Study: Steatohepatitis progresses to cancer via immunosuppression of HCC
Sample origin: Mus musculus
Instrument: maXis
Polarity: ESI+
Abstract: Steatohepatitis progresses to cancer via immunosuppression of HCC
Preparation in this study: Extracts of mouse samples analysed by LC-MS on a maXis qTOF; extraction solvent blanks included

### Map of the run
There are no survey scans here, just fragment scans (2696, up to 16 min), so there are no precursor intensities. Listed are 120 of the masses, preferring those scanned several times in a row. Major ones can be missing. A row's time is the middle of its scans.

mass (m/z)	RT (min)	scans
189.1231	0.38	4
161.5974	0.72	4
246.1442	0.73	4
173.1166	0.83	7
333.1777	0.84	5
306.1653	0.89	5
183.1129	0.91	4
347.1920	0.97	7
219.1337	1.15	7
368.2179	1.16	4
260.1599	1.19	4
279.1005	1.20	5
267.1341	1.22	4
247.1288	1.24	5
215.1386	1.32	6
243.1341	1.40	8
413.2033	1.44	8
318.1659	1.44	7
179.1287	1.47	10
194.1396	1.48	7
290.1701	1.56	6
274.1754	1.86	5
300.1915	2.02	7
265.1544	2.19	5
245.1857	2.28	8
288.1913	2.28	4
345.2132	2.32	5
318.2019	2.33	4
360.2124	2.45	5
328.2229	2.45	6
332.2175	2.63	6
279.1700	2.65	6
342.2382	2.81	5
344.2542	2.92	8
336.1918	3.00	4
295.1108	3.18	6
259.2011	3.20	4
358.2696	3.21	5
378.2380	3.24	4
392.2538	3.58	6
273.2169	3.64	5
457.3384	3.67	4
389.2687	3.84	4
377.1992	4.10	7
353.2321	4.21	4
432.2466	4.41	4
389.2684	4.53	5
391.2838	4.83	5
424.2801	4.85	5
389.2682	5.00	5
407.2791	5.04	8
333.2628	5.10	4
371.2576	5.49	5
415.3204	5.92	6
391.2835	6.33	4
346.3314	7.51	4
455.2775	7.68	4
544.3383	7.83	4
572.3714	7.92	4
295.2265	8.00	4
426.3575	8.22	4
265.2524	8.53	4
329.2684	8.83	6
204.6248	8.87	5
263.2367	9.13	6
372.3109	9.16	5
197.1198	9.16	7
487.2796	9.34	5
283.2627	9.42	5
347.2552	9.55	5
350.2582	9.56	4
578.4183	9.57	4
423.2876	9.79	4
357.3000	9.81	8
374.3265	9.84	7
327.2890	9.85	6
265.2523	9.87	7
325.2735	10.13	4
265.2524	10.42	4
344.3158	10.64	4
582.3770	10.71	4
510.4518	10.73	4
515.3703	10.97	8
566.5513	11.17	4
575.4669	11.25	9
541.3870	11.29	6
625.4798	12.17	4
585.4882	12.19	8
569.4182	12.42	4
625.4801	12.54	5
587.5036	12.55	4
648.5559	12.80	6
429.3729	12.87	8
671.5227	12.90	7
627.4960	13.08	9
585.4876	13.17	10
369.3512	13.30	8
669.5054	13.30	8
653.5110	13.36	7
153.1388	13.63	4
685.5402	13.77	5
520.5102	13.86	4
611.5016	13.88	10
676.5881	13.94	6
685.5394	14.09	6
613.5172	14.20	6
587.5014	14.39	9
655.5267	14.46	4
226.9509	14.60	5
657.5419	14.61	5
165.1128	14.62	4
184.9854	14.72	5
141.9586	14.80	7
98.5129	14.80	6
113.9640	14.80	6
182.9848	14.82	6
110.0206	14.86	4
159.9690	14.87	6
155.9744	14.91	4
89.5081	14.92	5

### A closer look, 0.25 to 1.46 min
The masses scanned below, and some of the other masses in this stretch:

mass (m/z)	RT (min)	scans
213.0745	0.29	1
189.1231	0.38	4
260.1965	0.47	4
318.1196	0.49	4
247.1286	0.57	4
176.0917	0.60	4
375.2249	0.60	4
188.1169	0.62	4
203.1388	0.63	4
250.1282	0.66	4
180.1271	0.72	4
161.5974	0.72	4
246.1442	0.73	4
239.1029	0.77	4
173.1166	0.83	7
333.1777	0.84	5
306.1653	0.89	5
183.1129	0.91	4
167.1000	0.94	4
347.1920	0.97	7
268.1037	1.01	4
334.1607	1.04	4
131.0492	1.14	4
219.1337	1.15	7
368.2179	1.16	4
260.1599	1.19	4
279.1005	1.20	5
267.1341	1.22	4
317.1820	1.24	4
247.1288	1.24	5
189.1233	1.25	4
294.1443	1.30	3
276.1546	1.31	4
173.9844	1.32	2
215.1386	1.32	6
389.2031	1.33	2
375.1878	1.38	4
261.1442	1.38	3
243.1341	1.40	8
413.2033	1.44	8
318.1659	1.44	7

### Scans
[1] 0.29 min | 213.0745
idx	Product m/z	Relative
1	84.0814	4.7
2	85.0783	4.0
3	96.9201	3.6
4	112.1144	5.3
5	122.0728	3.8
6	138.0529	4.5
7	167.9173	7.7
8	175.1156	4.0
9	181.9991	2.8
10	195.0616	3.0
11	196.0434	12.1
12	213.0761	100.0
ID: Best ion formula, uncertain: C6H14KN4O2+. Another ion of the same compound would help confirm this.

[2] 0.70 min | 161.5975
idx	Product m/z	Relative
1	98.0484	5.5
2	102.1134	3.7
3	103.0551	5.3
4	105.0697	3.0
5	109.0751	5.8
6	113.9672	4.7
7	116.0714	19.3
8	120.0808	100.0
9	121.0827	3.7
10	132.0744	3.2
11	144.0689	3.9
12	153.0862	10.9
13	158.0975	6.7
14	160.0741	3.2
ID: No confident match or formula.

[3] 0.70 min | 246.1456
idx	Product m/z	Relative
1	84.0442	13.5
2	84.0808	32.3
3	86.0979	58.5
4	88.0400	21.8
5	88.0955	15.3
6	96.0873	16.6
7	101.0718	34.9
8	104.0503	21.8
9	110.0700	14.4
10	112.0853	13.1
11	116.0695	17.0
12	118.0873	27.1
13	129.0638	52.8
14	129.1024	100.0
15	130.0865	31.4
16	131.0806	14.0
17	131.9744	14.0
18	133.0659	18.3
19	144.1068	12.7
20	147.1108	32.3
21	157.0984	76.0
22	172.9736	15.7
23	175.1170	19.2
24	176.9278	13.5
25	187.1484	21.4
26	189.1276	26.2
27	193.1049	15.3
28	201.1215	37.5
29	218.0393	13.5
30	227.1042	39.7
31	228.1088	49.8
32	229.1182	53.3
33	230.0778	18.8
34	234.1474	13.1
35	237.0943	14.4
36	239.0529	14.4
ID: By mass alone: 130.0865 C6H12NO2+, 129.1024 C6H13N2O+, 88.0400 C3H6NO2+, 84.0808 C5H10N+, 84.0442 C4H6NO+. Possible markers: 84.0808 (lysine or pipecolate immonium).

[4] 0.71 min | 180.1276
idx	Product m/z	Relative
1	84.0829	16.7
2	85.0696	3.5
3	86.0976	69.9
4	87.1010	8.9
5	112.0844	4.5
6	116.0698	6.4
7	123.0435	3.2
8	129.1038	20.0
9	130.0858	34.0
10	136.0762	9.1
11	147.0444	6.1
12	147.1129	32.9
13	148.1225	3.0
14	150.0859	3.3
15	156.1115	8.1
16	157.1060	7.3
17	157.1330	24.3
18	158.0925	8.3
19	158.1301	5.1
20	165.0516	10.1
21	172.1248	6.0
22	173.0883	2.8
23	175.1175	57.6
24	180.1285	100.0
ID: By mass alone: 136.0762 C8H10NO+.

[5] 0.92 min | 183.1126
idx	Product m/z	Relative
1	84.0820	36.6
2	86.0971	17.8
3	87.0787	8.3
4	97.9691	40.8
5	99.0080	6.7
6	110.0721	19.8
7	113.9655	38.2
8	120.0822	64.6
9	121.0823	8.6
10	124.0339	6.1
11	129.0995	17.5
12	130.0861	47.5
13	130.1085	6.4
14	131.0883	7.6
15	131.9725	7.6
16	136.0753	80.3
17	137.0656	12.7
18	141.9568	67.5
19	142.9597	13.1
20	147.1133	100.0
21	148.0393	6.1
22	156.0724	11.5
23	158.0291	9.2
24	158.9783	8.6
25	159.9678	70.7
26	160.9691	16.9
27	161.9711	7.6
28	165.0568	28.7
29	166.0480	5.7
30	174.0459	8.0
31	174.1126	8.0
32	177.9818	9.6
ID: Best ion formula, uncertain: C9H15N2O2+. Another ion of the same compound would help confirm this.

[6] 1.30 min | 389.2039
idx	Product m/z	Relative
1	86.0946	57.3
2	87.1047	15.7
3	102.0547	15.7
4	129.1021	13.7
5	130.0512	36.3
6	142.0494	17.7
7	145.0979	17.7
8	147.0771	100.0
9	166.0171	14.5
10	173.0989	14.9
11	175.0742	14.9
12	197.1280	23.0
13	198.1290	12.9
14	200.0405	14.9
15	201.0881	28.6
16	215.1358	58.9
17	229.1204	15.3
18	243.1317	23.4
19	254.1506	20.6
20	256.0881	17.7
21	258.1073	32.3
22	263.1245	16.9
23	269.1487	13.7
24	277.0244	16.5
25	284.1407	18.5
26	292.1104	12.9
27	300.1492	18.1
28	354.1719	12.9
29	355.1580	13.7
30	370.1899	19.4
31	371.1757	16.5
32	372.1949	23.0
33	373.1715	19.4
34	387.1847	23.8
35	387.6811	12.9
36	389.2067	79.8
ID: By mass alone: 147.0771 C5H11N2O3+, 142.0494 C6H8NO3+, 102.0547 C4H8NO2+.

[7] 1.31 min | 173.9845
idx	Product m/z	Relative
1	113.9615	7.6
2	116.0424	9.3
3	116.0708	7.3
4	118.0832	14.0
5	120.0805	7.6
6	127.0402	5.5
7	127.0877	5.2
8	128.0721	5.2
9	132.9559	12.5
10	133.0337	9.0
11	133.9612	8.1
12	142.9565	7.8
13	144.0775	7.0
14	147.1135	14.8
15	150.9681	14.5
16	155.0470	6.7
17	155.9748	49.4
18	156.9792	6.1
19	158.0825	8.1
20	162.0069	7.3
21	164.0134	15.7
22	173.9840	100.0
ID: Mass differences fit H2O to 155.9748.

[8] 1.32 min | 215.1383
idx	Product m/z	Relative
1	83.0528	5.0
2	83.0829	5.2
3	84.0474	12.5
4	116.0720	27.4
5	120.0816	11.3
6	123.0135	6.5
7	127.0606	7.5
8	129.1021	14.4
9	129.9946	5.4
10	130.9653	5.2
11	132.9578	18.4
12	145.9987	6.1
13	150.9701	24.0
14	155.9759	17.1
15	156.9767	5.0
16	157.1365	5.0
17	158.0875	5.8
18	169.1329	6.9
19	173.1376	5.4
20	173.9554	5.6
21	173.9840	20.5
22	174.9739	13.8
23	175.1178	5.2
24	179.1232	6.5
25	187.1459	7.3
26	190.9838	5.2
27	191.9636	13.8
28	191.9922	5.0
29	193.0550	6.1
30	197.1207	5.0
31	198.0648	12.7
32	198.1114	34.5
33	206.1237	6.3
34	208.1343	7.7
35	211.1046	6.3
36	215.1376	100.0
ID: Mass differences fit NH3 to 198.1114, CH2O2 to 169.1329.

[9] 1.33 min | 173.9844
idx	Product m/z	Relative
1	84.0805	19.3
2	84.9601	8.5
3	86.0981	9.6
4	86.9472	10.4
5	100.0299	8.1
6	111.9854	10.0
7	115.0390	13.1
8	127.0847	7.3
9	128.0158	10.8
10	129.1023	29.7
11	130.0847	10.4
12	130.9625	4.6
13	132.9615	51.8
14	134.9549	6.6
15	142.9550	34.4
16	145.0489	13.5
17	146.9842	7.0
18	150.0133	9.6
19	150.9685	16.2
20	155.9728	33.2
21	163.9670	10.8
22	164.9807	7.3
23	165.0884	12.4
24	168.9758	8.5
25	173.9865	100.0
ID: No confident match or formula.

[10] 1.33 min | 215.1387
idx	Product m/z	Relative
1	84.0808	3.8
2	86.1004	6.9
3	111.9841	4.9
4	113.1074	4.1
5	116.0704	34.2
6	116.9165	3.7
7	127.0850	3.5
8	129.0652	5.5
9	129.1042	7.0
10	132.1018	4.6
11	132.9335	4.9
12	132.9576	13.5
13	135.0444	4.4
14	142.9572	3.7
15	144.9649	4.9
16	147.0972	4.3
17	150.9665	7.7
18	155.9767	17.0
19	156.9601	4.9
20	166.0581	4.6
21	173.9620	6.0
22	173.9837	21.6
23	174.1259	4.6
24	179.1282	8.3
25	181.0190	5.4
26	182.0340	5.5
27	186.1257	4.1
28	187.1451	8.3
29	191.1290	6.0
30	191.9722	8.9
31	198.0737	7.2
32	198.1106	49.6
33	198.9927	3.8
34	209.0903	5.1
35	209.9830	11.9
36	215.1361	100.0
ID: Mass differences fit CO to 187.1451. By mass alone: 132.1018 C6H14NO2+, 116.0704 C5H10NO2+, 113.1074 C6H13N2+, 84.0808 C5H10N+.

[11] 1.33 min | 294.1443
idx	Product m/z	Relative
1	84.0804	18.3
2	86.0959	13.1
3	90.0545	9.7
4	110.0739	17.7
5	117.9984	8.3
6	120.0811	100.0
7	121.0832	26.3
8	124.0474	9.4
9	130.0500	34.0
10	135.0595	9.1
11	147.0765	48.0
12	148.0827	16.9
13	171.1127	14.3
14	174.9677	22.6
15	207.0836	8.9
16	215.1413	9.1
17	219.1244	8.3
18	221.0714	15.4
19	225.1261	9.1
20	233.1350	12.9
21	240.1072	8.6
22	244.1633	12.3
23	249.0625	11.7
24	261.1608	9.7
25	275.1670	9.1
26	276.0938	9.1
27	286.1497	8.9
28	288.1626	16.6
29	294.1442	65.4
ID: Likely formula C14H19N3O4 ([M+H]+, ion C14H20N3O4+). Likely class: Carboxylic acids and derivatives.
Annotated peaks: 84.0804 = C5H10N+; 86.0959 = C5H12N+; 90.0545 = C3H8NO2+; 120.0811 = C8H10N+; 130.0500 = C5H8NO3+; 147.0765 = C5H11N2O3+; 171.1127 = C8H15N2O2+; 294.1442 = C14H20N3O4+ precursor
Structure candidates for C14H19N3O4 [M+H]+, most likely first: Phe-Gln, NC(=O)CCC(NC(=O)C(N)Cc1ccccc1)C(=O)O, p=0.14; not listed, p=0.86

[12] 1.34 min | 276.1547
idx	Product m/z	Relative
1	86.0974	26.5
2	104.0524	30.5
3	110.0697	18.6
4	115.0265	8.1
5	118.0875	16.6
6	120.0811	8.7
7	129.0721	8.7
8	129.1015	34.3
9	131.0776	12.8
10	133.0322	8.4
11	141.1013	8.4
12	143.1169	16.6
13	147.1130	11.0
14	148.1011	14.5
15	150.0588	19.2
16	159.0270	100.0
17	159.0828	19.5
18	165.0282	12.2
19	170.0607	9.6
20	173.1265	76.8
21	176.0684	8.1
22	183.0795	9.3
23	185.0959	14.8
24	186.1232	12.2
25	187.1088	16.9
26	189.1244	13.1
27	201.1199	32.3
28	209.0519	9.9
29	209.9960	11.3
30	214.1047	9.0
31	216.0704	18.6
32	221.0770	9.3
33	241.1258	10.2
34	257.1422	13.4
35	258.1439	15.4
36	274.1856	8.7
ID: Mass differences fit H2O to 258.1439, C5H7NO3 to 147.1130. By mass alone: 147.1130 C6H15N2O2+, 120.0811 C8H10N+.

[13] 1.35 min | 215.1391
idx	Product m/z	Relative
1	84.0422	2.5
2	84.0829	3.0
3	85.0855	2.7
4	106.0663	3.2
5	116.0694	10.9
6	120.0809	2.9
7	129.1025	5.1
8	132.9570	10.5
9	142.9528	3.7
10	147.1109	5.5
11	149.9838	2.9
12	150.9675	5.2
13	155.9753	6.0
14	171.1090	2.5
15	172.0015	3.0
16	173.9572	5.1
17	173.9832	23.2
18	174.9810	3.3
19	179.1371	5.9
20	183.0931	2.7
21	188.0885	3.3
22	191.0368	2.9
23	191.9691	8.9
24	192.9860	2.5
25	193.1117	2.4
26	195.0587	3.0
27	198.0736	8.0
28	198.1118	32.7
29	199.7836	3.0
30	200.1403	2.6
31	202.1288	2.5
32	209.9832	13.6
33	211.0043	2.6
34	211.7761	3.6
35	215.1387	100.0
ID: Best ion formula, uncertain: C10H19N2O3+.

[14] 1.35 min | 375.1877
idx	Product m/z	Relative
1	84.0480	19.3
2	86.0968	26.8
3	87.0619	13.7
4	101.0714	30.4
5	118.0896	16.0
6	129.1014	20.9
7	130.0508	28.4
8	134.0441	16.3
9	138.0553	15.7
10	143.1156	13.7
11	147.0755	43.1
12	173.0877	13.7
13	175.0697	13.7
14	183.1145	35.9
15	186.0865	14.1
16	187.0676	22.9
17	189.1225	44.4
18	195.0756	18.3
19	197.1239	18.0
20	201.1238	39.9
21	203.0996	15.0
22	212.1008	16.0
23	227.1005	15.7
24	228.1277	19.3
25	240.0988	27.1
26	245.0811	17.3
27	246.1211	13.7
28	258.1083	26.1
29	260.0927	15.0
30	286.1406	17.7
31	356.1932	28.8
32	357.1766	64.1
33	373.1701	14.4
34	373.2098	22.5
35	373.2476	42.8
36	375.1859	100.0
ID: Likely formula C15H26N4O7 ([M+H]+, ion C15H27N4O7+). This scan alone may not settle the call.
Annotated peaks: 86.0968 = C5H12N+; 101.0714 = C4H9N2O+; 129.1014 = C6H13N2O+; 130.0508 = C5H8NO3+; 134.0441 = C4H8NO4+; 138.0553 = C7H8NO2+; 186.0865 = C7H12N3O3+; 195.0756 = C9H11N2O3+; 197.1239 = C5H17N4O4+; 201.1238 = C9H17N2O3+; 240.0988 = C10H14N3O4+; 258.1083 = C10H16N3O5+; 260.0927 = C14H14NO4+; 286.1406 = C12H20N3O5+ (loss of C3H7NO2); 357.1766 = C15H25N4O6+ (loss of H2O); 375.1859 = C15H27N4O7+ precursor
Structure candidates for C15H26N4O7 [M+H]+, most likely first: Gln-Glu-Val, CC(C)C(NC(=O)C(CCC(=O)O)NC(=O)C(N)CCC(N)=O)C(=O)O, p=0.28; Glu-Gln-Val, CC(C)C(NC(=O)C(CCC(N)=O)NC(=O)C(N)CCC(=O)O)C(=O)O, p=0.07; not listed, p=0.65

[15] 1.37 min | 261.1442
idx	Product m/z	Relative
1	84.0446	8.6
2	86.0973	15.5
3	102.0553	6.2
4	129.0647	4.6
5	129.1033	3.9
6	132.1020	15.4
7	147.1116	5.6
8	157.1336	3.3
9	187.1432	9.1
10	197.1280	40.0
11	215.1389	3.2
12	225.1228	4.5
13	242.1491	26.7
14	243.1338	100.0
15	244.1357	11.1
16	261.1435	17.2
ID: [M+H]+ of C11H20N2O5; a weak lead is Glu-Leu, CC(C)CC(NC(=O)C(N)CCC(=O)O)C(=O)O or something close to it.
Annotated peaks: 84.0446 = C4H6NO+; 86.0973 = C5H12N+; 102.0553 = C4H8NO2+; 132.1020 = C6H14NO2+; 197.1280 = C10H17N2O2+ (loss of CH2O2 + H2O); 225.1228 = C11H17N2O3+ (loss of 2 H2O); 243.1338 = C11H19N2O4+ (loss of H2O); 261.1435 = C11H21N2O5+ precursor
Structure candidates for C11H20N2O5 [M+H]+, most likely first: Glu-Leu, CC(C)CC(NC(=O)C(N)CCC(=O)O)C(=O)O, p=0.18; glutamylisoleucine, CCC(C)C(NC(=O)C(N)CCC(=O)O)C(=O)O, p=0.14; gamma-Glutamylleucine, CC(C)CC(NC(=O)CCC(N)C(=O)O)C(=O)O, p=0.05; not listed, p=0.63

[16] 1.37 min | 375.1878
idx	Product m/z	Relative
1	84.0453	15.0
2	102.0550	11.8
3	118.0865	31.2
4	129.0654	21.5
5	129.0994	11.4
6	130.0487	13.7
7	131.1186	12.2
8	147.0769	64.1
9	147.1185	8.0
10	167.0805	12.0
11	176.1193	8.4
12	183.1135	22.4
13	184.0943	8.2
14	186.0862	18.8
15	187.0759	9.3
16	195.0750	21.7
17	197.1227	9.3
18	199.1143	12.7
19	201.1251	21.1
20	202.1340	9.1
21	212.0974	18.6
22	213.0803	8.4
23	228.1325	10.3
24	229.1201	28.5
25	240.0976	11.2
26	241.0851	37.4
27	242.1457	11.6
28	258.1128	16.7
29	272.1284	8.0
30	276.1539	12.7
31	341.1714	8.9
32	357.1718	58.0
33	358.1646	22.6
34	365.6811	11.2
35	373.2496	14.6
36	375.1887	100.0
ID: The ion is C15H27N4O7+. This scan alone may not settle the call.

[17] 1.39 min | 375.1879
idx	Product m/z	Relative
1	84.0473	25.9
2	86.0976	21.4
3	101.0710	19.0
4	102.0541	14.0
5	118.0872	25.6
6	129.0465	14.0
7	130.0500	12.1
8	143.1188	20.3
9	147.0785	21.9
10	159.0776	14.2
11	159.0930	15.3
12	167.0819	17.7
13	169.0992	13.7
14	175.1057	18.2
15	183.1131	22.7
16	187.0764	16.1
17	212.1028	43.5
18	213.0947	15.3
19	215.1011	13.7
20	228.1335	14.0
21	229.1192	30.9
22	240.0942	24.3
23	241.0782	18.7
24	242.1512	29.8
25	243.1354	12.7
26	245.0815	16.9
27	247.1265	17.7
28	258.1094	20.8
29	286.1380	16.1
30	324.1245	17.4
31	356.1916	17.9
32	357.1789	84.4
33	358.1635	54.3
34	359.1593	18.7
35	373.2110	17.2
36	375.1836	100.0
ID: Mass differences fit H2O to 357.1789. By mass alone: 167.0819 C8H11N2O2+, 130.0500 C5H8NO3+, 101.0710 C4H9N2O+. Ranked ion formulas (unconfirmed): C18H28N2NaO5+, score 0.16.

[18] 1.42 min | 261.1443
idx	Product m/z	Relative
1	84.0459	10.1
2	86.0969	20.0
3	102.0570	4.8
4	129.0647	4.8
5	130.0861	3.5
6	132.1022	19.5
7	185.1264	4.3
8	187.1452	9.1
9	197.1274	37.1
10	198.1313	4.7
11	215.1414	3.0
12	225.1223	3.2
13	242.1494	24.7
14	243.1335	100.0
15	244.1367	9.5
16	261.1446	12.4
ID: [M+H]+ of C11H20N2O5; a weak lead is gamma-Glutamylleucine, CC(C)CC(NC(=O)CCC(N)C(=O)O)C(=O)O or something close to it. This scan alone may not settle the call.
Annotated peaks: 86.0969 = C5H12N+; 132.1022 = C6H14NO2+; 187.1452 = C9H19N2O2+ (loss of C2H2O3); 243.1335 = C11H19N2O4+ (loss of H2O); 261.1446 = C11H21N2O5+ precursor
Structure candidates for C11H20N2O5 [M+H]+, most likely first: gamma-Glutamylleucine, CC(C)CC(NC(=O)CCC(N)C(=O)O)C(=O)O, p=0.20; not listed, p=0.80

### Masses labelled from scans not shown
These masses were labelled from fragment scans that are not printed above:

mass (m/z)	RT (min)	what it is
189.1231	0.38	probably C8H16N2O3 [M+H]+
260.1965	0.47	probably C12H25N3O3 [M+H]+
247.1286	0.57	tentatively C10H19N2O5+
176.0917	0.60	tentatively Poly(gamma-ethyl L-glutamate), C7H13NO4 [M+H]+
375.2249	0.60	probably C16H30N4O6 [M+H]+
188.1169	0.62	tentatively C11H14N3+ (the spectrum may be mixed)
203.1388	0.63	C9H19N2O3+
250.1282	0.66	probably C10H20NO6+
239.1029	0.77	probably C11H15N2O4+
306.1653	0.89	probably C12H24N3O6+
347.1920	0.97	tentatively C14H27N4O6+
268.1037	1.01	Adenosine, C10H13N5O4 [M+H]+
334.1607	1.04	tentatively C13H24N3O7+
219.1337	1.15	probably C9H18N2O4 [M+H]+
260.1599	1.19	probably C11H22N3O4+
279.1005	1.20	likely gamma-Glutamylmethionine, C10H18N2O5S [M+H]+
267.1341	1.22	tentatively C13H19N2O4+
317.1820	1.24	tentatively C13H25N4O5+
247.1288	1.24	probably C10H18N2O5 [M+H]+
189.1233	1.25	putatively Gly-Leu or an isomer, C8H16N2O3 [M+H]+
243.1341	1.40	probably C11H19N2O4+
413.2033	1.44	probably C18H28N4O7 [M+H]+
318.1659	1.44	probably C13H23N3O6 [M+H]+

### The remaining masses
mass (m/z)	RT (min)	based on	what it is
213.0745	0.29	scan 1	tentatively C6H14KN4O2+
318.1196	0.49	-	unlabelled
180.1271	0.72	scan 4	unlabelled
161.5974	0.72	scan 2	unlabelled
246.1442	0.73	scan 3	unlabelled
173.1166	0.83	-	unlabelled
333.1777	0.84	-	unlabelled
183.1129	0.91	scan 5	tentatively C9H15N2O2+
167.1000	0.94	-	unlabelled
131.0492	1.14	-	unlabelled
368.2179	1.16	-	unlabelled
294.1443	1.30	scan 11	probably C14H19N3O4 [M+H]+
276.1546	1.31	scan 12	unlabelled
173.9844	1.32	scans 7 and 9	unlabelled
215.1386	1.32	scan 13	tentatively C10H19N2O3+
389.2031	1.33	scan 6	unlabelled
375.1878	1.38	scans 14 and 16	probably C15H26N4O7 [M+H]+
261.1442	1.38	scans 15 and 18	tentatively Glu-Leu or an isomer, C11H20N2O5 [M+H]+